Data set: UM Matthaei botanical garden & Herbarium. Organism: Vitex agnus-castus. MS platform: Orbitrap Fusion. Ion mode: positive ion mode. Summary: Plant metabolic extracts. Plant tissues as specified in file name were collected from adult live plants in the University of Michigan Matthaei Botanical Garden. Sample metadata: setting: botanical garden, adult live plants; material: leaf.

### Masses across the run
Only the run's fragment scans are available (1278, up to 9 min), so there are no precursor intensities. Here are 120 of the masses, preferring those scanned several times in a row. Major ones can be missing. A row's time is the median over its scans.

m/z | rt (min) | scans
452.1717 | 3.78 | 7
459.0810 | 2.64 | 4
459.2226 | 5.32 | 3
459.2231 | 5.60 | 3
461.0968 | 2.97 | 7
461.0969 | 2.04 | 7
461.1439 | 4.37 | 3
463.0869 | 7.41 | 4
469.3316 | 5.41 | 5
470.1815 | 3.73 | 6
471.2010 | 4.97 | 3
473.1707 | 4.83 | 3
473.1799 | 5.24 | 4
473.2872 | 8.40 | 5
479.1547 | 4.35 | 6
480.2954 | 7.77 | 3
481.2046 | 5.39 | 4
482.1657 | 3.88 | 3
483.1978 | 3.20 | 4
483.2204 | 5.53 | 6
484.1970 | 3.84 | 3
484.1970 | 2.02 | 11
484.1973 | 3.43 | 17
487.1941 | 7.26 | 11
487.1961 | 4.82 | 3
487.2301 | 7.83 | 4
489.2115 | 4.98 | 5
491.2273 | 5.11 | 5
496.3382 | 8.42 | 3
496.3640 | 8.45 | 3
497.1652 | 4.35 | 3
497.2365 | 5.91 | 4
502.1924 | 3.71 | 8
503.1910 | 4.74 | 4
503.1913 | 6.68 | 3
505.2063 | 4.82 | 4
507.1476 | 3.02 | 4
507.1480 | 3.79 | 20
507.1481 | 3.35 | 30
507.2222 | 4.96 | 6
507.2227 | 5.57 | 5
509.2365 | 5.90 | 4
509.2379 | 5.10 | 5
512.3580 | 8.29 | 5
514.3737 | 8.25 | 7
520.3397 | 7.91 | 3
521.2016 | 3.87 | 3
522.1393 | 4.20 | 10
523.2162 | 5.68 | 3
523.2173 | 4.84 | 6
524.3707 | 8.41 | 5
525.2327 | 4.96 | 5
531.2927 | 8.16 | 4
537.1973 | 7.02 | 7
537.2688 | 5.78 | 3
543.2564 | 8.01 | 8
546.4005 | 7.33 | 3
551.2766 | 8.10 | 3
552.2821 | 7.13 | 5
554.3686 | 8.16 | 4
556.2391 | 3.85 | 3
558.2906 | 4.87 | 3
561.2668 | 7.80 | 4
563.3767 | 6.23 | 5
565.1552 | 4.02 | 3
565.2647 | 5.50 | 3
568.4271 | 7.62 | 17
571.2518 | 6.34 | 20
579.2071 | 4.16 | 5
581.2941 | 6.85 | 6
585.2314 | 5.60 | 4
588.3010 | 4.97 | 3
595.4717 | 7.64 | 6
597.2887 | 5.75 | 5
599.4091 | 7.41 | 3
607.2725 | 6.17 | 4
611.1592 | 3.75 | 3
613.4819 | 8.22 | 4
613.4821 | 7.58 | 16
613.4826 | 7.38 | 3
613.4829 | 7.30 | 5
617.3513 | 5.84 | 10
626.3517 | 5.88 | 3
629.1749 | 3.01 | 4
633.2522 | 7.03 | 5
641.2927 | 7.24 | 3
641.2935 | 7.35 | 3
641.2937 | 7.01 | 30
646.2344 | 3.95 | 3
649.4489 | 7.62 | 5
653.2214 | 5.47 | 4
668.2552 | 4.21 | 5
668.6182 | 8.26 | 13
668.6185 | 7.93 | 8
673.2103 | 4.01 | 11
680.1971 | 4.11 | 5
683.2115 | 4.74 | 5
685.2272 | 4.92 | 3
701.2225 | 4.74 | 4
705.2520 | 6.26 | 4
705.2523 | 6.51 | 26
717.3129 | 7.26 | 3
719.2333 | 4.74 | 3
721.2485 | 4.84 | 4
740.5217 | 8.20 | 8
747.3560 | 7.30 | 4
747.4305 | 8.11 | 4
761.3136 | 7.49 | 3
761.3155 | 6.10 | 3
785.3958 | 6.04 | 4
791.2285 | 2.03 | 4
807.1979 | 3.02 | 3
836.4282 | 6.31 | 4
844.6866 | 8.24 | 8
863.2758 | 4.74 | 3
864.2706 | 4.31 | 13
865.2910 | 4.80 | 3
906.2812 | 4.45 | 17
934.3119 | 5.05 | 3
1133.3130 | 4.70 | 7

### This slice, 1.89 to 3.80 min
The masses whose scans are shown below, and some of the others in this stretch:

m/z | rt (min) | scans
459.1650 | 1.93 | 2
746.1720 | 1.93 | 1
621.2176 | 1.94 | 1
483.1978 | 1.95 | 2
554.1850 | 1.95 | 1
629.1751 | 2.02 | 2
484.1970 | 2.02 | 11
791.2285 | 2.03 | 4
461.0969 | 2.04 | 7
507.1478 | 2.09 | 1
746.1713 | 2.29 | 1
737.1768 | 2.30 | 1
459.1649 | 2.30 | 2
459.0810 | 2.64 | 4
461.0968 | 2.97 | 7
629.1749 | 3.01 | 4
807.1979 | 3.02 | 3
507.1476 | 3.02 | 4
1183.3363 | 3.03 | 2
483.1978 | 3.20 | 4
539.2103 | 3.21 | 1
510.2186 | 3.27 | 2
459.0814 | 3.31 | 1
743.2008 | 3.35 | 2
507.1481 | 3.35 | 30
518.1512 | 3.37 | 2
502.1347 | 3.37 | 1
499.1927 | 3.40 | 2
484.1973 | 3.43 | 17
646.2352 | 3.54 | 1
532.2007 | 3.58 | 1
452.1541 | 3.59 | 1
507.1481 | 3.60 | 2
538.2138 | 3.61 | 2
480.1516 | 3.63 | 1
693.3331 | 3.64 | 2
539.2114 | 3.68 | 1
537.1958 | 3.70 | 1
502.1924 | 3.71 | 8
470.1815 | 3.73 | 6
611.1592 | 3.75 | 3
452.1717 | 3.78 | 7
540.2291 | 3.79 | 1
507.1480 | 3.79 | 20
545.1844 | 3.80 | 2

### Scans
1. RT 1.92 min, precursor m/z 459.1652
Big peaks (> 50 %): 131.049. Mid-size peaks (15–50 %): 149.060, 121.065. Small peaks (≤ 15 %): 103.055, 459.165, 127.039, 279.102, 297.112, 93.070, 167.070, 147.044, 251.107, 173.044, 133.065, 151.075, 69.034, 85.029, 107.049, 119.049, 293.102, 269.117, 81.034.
Composition C24H27O9+; not identified further.
Peaks: 93.070: C7H9+ | 103.055: C8H7+ | 121.065: C8H9O+ | 127.039: C6H7O3+ | 131.049: C9H7O+ | 133.065: C9H9O+ | 147.044: C9H7O2+ | 149.060: C9H9O2+ | 151.075: C9H11O2+ | 167.070: C9H11O3+ | 173.044: C7H9O5+ | 251.107: C17H15O2+ | 279.102: C18H15O3+ | 297.112: C18H17O4+ | 459.165: C24H27O9+ precursor

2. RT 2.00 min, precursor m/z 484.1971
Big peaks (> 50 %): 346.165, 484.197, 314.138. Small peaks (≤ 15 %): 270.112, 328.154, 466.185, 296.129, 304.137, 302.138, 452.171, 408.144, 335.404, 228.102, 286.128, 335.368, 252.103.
Ion formula probably C26H30NO8+.
Peaks: 270.112: C16H16NO3+ | 296.129: C18H18NO3+ | 302.138: C17H20NO4+ | 314.138: C18H20NO4+ | 328.154: C19H22NO4+ | 346.165: C19H24NO5+ | 466.185: C26H28NO7+ (loss of H2O) | 484.197: C26H30NO8+ precursor

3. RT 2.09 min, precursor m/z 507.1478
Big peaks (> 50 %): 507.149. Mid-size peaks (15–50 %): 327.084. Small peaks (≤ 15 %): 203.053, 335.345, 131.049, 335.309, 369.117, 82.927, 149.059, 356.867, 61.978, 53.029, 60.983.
Likely formula C22H28O12 ([M+Na]+, ion C22H28NaO12+).
Structure candidates for C22H28O12 [M+Na]+, most likely first: O=C(OC1CC(O)(CO)C2C(OC3OC(CO)C(O)C(O)C3O)OC=CC12)c1ccc(O)cc1 0.08 | 3,4-Dihydrocatalposide, O=C(OC1C2CCOC(OC3OC(CO)C(O)C(O)C3O)C2C2(CO)OC12)c1ccc(O)cc1 0.04 | other 0.88
Peaks: 131.049: C9H7O+ | 149.059: C9H9O2+ | 203.053: C6H12NaO6+ | 327.084: C16H16NaO6+ | 507.149: C22H28NaO12+ precursor

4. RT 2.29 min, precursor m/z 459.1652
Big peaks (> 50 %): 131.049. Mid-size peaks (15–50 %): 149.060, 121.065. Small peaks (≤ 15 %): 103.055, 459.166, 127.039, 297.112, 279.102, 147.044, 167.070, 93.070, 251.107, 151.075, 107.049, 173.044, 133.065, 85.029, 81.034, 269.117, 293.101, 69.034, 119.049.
Composition C24H27O9+; not identified further.
Peaks: 85.029: C4H5O2+ | 93.070: C7H9+ | 103.055: C8H7+ | 107.049: C7H7O+ | 121.065: C8H9O+ | 127.039: C6H7O3+ | 131.049: C9H7O+ | 133.065: C9H9O+ | 147.044: C9H7O2+ | 149.060: C9H9O2+ | 151.075: C9H11O2+ | 167.070: C9H11O3+ | 173.044: C7H9O5+ | 251.107: C17H15O2+ | 279.102: C18H15O3+ | 297.112: C18H17O4+ | 459.166: C24H27O9+ precursor

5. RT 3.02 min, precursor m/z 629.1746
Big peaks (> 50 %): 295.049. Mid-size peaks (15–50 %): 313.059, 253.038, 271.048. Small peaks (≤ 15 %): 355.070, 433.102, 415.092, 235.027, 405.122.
Tentative formulas, best first: C24H37O17S+, score 0.09. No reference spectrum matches.

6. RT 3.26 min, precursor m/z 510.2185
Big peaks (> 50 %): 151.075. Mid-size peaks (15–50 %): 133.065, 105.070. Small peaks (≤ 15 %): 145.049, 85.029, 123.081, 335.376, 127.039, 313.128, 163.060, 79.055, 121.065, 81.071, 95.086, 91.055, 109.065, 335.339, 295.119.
Likely formula C21H32O13 ([M+NH4]+, ion C21H36NO13+).
Peaks: 85.029: C4H5O2+ | 105.070: C8H9+ | 123.081: C8H11O+ | 127.039: C6H7O3+ | 133.065: C9H9O+ | 145.049: C6H9O4+ | 151.075: C9H11O2+ | 163.060: C6H11O5+ | 313.128: C15H21O7+

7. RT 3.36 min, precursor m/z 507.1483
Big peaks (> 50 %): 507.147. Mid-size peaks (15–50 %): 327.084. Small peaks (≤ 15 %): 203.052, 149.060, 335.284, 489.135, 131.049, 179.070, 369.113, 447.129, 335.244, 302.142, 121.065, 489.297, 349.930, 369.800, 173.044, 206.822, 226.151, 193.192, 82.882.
Likely formula C22H28O12 ([M+Na]+, ion C22H28NaO12+).
Structure candidates for C22H28O12 [M+Na]+, most likely first: O=C(OC1CC(O)(CO)C2C(OC3OC(CO)C(O)C(O)C3O)OC=CC12)c1ccc(O)cc1 0.08 | 3,4-Dihydrocatalposide, O=C(OC1C2CCOC(OC3OC(CO)C(O)C(O)C3O)C2C2(CO)OC12)c1ccc(O)cc1 0.04 | other 0.88
Peaks: 131.049: C9H7O+ | 149.060: C9H9O2+ | 179.070: C10H11O3+ | 203.052: C6H12NaO6+ | 327.084: C16H16NaO6+ | 489.135: C22H26NaO11+ (loss of H2O) | 507.147: C22H28NaO12+ precursor

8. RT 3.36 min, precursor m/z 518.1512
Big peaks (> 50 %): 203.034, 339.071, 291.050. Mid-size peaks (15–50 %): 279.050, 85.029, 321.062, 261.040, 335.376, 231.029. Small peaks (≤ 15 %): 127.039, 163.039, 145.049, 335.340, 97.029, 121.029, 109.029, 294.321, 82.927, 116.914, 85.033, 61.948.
Likely formula C21H24O14 ([M+NH4]+, ion C21H28NO14+).
Peaks: 85.029: C4H5O2+ | 97.029: C5H5O2+ | 109.029: C6H5O2+ | 121.029: C7H5O2+ | 127.039: C6H7O3+ | 145.049: C6H9O4+ | 163.039: C9H7O3+ | 203.034: C11H7O4+ | 231.029: C12H7O5+ | 261.040: C13H9O6+ | 279.050: C13H11O7+ | 291.050: C14H11O7+ | 321.062: C15H13O8+ | 339.071: C15H15O9+

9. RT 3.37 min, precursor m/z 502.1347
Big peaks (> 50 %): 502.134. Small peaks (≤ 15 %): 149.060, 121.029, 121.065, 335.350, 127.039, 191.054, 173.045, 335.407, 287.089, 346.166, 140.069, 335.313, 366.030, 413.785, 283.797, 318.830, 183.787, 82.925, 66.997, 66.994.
Low-mass fragments fit 127.039 C6H7O3+, 121.065 C8H9O+. Formula: undetermined. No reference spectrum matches.

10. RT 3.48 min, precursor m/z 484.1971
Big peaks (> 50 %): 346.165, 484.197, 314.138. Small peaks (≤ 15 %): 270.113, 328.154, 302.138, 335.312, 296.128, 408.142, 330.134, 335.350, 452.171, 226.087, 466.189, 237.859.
Ion formula probably C26H30NO8+.
Peaks: 270.113: C16H16NO3+ | 296.128: C18H18NO3+ | 302.138: C17H20NO4+ | 314.138: C18H20NO4+ | 328.154: C19H22NO4+ | 346.165: C19H24NO5+ | 484.197: C26H30NO8+ precursor

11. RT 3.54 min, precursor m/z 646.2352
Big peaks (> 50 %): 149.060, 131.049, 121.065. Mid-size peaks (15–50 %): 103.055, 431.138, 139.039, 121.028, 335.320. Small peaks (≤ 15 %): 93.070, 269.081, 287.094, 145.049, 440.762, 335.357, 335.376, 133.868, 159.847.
Likely formula C28H36O16 ([M+NH4]+, ion C28H40NO16+).
Structure candidates for C28H36O16 [M+NH4]+, most likely first: O=C(OCC1=CC(OC2OC(CO)C(O)C(O)C2O)C2C=COC(OC3OC(CO)C(O)C(O)C3O)C12)c1ccc(O)cc1 (in silico) 0.07 | O=C(OCC1=CC(O)C2C=COC(OC3OC(COC4OC(CO)C(O)C(O)C4O)C(O)C(O)C3O)C12)c1ccc(O)cc1 (in silico) 0.03 | other 0.90
Peaks: 93.070: C7H9+ | 103.055: C8H7+ | 121.028: C7H5O2+ | 121.065: C8H9O+ | 131.049: C9H7O+ | 139.039: C7H7O3+ | 145.049: C6H9O4+ | 149.060: C9H9O2+ | 269.081: C16H13O4+ | 287.094: C19H13NO2+•

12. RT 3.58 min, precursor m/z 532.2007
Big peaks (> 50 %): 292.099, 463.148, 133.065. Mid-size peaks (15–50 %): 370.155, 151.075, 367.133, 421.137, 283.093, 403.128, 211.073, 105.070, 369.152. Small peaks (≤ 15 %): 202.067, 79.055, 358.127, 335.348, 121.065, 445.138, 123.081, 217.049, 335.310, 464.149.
Low-mass fragments fit 123.081 C8H11O+, 121.065 C8H9O+, 105.070 C8H9+, 79.055 C6H7+. Formula: undetermined. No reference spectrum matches.

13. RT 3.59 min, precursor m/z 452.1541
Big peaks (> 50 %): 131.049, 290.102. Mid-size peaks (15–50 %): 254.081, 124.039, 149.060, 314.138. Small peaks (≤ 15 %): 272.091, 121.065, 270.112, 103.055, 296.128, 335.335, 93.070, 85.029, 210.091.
Ion formula probably C21H26NO10+.
Peaks: 121.065: C8H9O+ | 124.039: C6H6NO2+ | 131.049: C9H7O+ | 149.060: C9H9O2+ | 254.081: C15H12NO3+ | 272.091: C15H14NO4+ | 290.102: C15H16NO5+ | 314.138: C18H20NO4+

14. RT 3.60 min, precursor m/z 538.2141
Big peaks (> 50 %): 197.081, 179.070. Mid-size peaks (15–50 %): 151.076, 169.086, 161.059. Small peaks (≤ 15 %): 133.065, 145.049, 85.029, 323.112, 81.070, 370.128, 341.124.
Likely formula C22H32O14 ([M+NH4]+, ion C22H36NO14+).
Peaks: 133.065: C9H9O+ | 145.049: C6H9O4+ | 151.076: C9H11O2+ | 161.059: C10H9O2+ | 169.086: C9H13O3+ | 179.070: C10H11O3+ | 197.081: C10H13O4+

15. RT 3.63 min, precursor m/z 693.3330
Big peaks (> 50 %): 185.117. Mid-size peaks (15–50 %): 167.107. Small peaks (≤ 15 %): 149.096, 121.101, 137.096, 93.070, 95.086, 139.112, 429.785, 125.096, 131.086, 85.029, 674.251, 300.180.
Composition C32H53O16+; not identified further.
Peaks: 93.070: C7H9+ | 121.101: C9H13+ | 137.096: C9H13O+ | 149.096: C10H13O+ | 167.107: C10H15O2+ | 185.117: C10H17O3+

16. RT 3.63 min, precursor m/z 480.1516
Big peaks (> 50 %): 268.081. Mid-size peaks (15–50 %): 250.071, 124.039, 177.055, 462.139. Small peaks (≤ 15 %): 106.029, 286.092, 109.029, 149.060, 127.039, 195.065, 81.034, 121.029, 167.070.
Likely formula C22H25NO11 ([M+H]+, ion C22H26NO11+). This scan alone may not settle the call.
Peaks: 106.029: C6H4NO+ | 109.029: C6H5O2+ | 124.039: C6H6NO2+ | 127.039: C6H7O3+ | 149.060: C9H9O2+ | 177.055: C10H9O3+ | 195.065: C10H11O4+ | 250.071: C12H12NO5+ | 268.081: C12H14NO6+ | 286.092: C12H16NO7+ | 462.139: C22H24NO10+ (loss of H2O)

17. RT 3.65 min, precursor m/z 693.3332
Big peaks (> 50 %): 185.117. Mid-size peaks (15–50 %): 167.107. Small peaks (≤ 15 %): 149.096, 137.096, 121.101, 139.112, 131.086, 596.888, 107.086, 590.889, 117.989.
Composition C32H53O16+; not identified further.
Peaks: 121.101: C9H13+ | 137.096: C9H13O+ | 139.112: C9H15O+ | 149.096: C10H13O+ | 167.107: C10H15O2+ | 185.117: C10H17O3+

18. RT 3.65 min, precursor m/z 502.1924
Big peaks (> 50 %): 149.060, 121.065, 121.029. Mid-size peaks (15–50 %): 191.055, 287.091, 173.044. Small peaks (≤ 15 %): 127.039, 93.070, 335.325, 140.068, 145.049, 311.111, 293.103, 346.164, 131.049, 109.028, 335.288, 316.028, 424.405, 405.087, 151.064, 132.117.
Likely formula C22H28O12 ([M+NH4]+, ion C22H32NO12+).
Structure candidates for C22H28O12 [M+NH4]+, most likely first: O=C(OC1CC(O)(CO)C2C(OC3OC(CO)C(O)C(O)C3O)OC=CC12)c1ccc(O)cc1 0.06 | 3,4-Dihydrocatalposide, O=C(OC1C2CCOC(OC3OC(CO)C(O)C(O)C3O)C2C2(CO)OC12)c1ccc(O)cc1 0.04 | other 0.90
Peaks: 93.070: C7H9+ | 109.028: C6H5O2+ | 121.029: C7H5O2+ | 121.065: C8H9O+ | 127.039: C6H7O3+ | 131.049: C9H7O+ | 145.049: C6H9O4+ | 149.060: C9H9O2+ | 173.044: C7H9O5+ | 191.055: C7H11O6+ | 293.103: C15H17O6+ | 311.111: C15H19O7+ | 346.164: C19H24NO5+

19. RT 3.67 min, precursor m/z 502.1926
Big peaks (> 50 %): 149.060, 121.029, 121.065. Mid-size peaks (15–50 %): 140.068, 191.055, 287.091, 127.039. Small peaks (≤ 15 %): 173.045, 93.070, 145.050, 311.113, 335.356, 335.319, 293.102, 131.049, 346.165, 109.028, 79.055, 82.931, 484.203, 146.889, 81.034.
Likely formula C22H28O12 ([M+NH4]+, ion C22H32NO12+).
Structure candidates for C22H28O12 [M+NH4]+, most likely first: O=C(OC1CC(O)(CO)C2C(OC3OC(CO)C(O)C(O)C3O)OC=CC12)c1ccc(O)cc1 0.06 | 3,4-Dihydrocatalposide, O=C(OC1C2CCOC(OC3OC(CO)C(O)C(O)C3O)C2C2(CO)OC12)c1ccc(O)cc1 0.04 | other 0.90
Peaks: 93.070: C7H9+ | 121.029: C7H5O2+ | 121.065: C8H9O+ | 127.039: C6H7O3+ | 131.049: C9H7O+ | 145.050: C6H9O4+ | 149.060: C9H9O2+ | 173.045: C7H9O5+ | 191.055: C7H11O6+ | 293.102: C15H17O6+ | 311.113: C15H19O7+ | 346.165: C19H24NO5+

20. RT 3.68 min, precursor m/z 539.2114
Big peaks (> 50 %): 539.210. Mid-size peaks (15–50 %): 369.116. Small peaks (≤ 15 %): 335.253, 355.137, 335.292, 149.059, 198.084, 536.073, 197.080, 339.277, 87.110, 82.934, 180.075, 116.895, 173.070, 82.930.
Ion formula probably C26H35O12+. This scan alone may not settle the call.

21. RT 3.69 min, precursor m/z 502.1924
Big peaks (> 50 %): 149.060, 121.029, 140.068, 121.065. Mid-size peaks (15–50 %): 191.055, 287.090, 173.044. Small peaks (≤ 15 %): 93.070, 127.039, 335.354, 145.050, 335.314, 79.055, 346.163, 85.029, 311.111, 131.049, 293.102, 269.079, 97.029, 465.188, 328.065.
Likely formula C22H28O12 ([M+NH4]+, ion C22H32NO12+).
Structure candidates for C22H28O12 [M+NH4]+, most likely first: O=C(OC1CC(O)(CO)C2C(OC3OC(CO)C(O)C(O)C3O)OC=CC12)c1ccc(O)cc1 0.06 | 3,4-Dihydrocatalposide, O=C(OC1C2CCOC(OC3OC(CO)C(O)C(O)C3O)C2C2(CO)OC12)c1ccc(O)cc1 0.04 | other 0.90
Peaks: 79.055: C6H7+ | 85.029: C4H5O2+ | 93.070: C7H9+ | 97.029: C5H5O2+ | 121.029: C7H5O2+ | 121.065: C8H9O+ | 127.039: C6H7O3+ | 131.049: C9H7O+ | 145.050: C6H9O4+ | 149.060: C9H9O2+ | 173.044: C7H9O5+ | 191.055: C7H11O6+ | 293.102: C15H17O6+ | 346.163: C19H24NO5+

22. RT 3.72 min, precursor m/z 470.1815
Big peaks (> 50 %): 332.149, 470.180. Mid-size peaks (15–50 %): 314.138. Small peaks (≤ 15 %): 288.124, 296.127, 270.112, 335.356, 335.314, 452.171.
Ion formula probably C25H28NO8+.
Peaks: 288.124: C16H18NO4+ | 314.138: C18H20NO4+ | 332.149: C18H22NO5+ | 470.180: C25H28NO8+ precursor

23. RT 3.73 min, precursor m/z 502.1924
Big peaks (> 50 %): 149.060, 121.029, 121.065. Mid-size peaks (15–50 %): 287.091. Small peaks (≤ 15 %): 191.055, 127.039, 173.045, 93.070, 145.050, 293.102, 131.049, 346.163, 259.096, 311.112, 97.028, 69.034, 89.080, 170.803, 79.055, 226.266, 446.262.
Likely formula C22H28O12 ([M+NH4]+, ion C22H32NO12+).
Structure candidates for C22H28O12 [M+NH4]+, most likely first: O=C(OC1CC(O)(CO)C2C(OC3OC(CO)C(O)C(O)C3O)OC=CC12)c1ccc(O)cc1 0.07 | 3,4-Dihydrocatalposide, O=C(OC1C2CCOC(OC3OC(CO)C(O)C(O)C3O)C2C2(CO)OC12)c1ccc(O)cc1 0.04 | other 0.89
Peaks: 93.070: C7H9+ | 121.029: C7H5O2+ | 121.065: C8H9O+ | 127.039: C6H7O3+ | 131.049: C9H7O+ | 145.050: C6H9O4+ | 149.060: C9H9O2+ | 173.045: C7H9O5+ | 191.055: C7H11O6+ | 259.096: C15H15O4+ | 293.102: C15H17O6+ | 311.112: C15H19O7+ | 346.163: C19H24NO5+

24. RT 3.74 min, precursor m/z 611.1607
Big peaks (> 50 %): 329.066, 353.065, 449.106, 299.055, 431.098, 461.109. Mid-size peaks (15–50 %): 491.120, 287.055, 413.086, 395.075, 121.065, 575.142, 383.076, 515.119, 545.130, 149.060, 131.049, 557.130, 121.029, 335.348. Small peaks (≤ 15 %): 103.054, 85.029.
Composition C27H31O16+; not identified further.
Peaks: 85.029: C4H5O2+ | 103.054: C8H7+ | 121.029: C7H5O2+ | 121.065: C8H9O+ | 131.049: C9H7O+ | 149.060: C9H9O2+ | 287.055: C15H11O6+ | 299.055: C16H11O6+ | 329.066: C17H13O7+ | 353.065: C19H13O7+ | 383.076: C20H15O8+ | 413.086: C21H17O9+ | 431.098: C21H19O10+ | 449.106: C21H21O11+ | 461.109: C22H21O11+ | 491.120: C23H23O12+ | 515.119: C25H23O12+ | 545.130: C26H25O13+ | 557.130: C27H25O13+ (loss of 3 H2O) | 575.142: C27H27O14+ (loss of 2 H2O)

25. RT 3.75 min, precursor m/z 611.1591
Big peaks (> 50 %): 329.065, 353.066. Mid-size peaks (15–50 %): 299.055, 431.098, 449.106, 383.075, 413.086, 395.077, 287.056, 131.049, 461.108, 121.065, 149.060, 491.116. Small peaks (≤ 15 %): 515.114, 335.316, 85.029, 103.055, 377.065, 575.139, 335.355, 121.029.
Composition C27H31O16+; not identified further.
Peaks: 85.029: C4H5O2+ | 103.055: C8H7+ | 121.029: C7H5O2+ | 121.065: C8H9O+ | 131.049: C9H7O+ | 149.060: C9H9O2+ | 287.056: C15H11O6+ | 299.055: C16H11O6+ | 329.065: C17H13O7+ | 353.066: C19H13O7+ | 383.075: C20H15O8+ | 413.086: C21H17O9+ | 431.098: C21H19O10+ | 461.108: C22H21O11+ | 575.139: C27H27O14+ (loss of 2 H2O)

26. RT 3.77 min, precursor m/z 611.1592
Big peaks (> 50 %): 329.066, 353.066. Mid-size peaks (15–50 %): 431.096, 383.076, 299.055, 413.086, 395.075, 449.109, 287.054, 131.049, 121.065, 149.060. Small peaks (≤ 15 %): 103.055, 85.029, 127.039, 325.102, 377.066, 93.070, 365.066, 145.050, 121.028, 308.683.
Composition C27H31O16+; not identified further.
Peaks: 85.029: C4H5O2+ | 93.070: C7H9+ | 103.055: C8H7+ | 121.028: C7H5O2+ | 121.065: C8H9O+ | 127.039: C6H7O3+ | 131.049: C9H7O+ | 145.050: C6H9O4+ | 149.060: C9H9O2+ | 287.054: C15H11O6+ | 299.055: C16H11O6+ | 329.066: C17H13O7+ | 353.066: C19H13O7+ | 383.076: C20H15O8+ | 413.086: C21H17O9+ | 431.096: C21H19O10+ | 449.109: C21H21O11+

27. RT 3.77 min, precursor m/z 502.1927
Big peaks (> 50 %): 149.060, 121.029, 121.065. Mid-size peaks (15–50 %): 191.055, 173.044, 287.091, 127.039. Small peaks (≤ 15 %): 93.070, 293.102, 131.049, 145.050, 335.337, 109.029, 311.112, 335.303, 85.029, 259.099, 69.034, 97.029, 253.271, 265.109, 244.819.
Likely formula C22H28O12 ([M+NH4]+, ion C22H32NO12+).
Structure candidates for C22H28O12 [M+NH4]+, most likely first: O=C(OC1CC(O)(CO)C2C(OC3OC(CO)C(O)C(O)C3O)OC=CC12)c1ccc(O)cc1 0.07 | 3,4-Dihydrocatalposide, O=C(OC1C2CCOC(OC3OC(CO)C(O)C(O)C3O)C2C2(CO)OC12)c1ccc(O)cc1 0.04 | other 0.89
Peaks: 93.070: C7H9+ | 109.029: C6H5O2+ | 121.029: C7H5O2+ | 121.065: C8H9O+ | 127.039: C6H7O3+ | 131.049: C9H7O+ | 145.050: C6H9O4+ | 149.060: C9H9O2+ | 173.044: C7H9O5+ | 191.055: C7H11O6+ | 293.102: C15H17O6+ | 311.112: C15H19O7+

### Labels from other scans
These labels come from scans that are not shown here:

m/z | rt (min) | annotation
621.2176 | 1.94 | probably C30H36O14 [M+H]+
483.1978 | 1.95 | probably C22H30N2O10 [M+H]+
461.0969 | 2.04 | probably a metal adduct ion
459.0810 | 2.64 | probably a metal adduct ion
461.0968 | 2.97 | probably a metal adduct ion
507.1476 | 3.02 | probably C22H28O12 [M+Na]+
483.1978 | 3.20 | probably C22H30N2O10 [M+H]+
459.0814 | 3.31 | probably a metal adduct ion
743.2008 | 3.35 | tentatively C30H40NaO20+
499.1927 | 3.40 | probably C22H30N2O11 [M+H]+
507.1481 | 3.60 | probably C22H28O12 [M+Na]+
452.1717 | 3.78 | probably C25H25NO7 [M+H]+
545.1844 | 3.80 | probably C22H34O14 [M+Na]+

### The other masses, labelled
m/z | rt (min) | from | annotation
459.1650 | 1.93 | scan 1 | C24H27O9+
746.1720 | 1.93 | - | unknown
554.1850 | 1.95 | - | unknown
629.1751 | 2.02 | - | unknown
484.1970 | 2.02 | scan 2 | tentatively C26H30NO8+
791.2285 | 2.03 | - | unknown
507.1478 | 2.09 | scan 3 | probably C22H28O12 [M+Na]+
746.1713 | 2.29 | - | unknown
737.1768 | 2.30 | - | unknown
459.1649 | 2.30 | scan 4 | C24H27O9+
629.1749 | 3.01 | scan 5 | unknown
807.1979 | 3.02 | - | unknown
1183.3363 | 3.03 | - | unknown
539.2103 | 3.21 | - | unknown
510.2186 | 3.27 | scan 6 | probably C21H32O13 [M+NH4]+
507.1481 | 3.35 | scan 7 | probably C22H28O12 [M+Na]+
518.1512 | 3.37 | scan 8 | probably C21H24O14 [M+NH4]+
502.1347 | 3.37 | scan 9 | unknown
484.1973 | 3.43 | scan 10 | tentatively C26H30NO8+
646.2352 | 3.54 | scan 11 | probably C28H36O16 [M+NH4]+
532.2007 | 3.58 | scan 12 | unknown
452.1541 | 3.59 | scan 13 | tentatively C21H26NO10+
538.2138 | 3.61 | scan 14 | probably C22H32O14 [M+NH4]+
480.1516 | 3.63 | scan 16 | probably C22H25NO11 [M+H]+
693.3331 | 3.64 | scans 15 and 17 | C32H53O16+
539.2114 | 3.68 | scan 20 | tentatively C26H35O12+
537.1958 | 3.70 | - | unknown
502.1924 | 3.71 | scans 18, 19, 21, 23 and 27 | probably C22H28O12 [M+NH4]+
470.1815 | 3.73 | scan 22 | tentatively C25H28NO8+
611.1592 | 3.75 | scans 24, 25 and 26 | C27H31O16+
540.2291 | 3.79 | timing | probably [M+NH4]+ of the molecule that gives 545.1844 (C22H34O14)
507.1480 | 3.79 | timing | probably [M+Na]+ of the molecule that gives 502.1924 (C22H28O12)

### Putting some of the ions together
- At 3.71 min, 2 masses probably come from one molecule, C22H28O12: 502.1924 [M+NH4]+ and 507.1480 [M+Na]+.
- At 3.80 min, 2 masses probably come from one molecule, C22H34O14: 545.1844 [M+Na]+ and 540.2291 [M+NH4]+.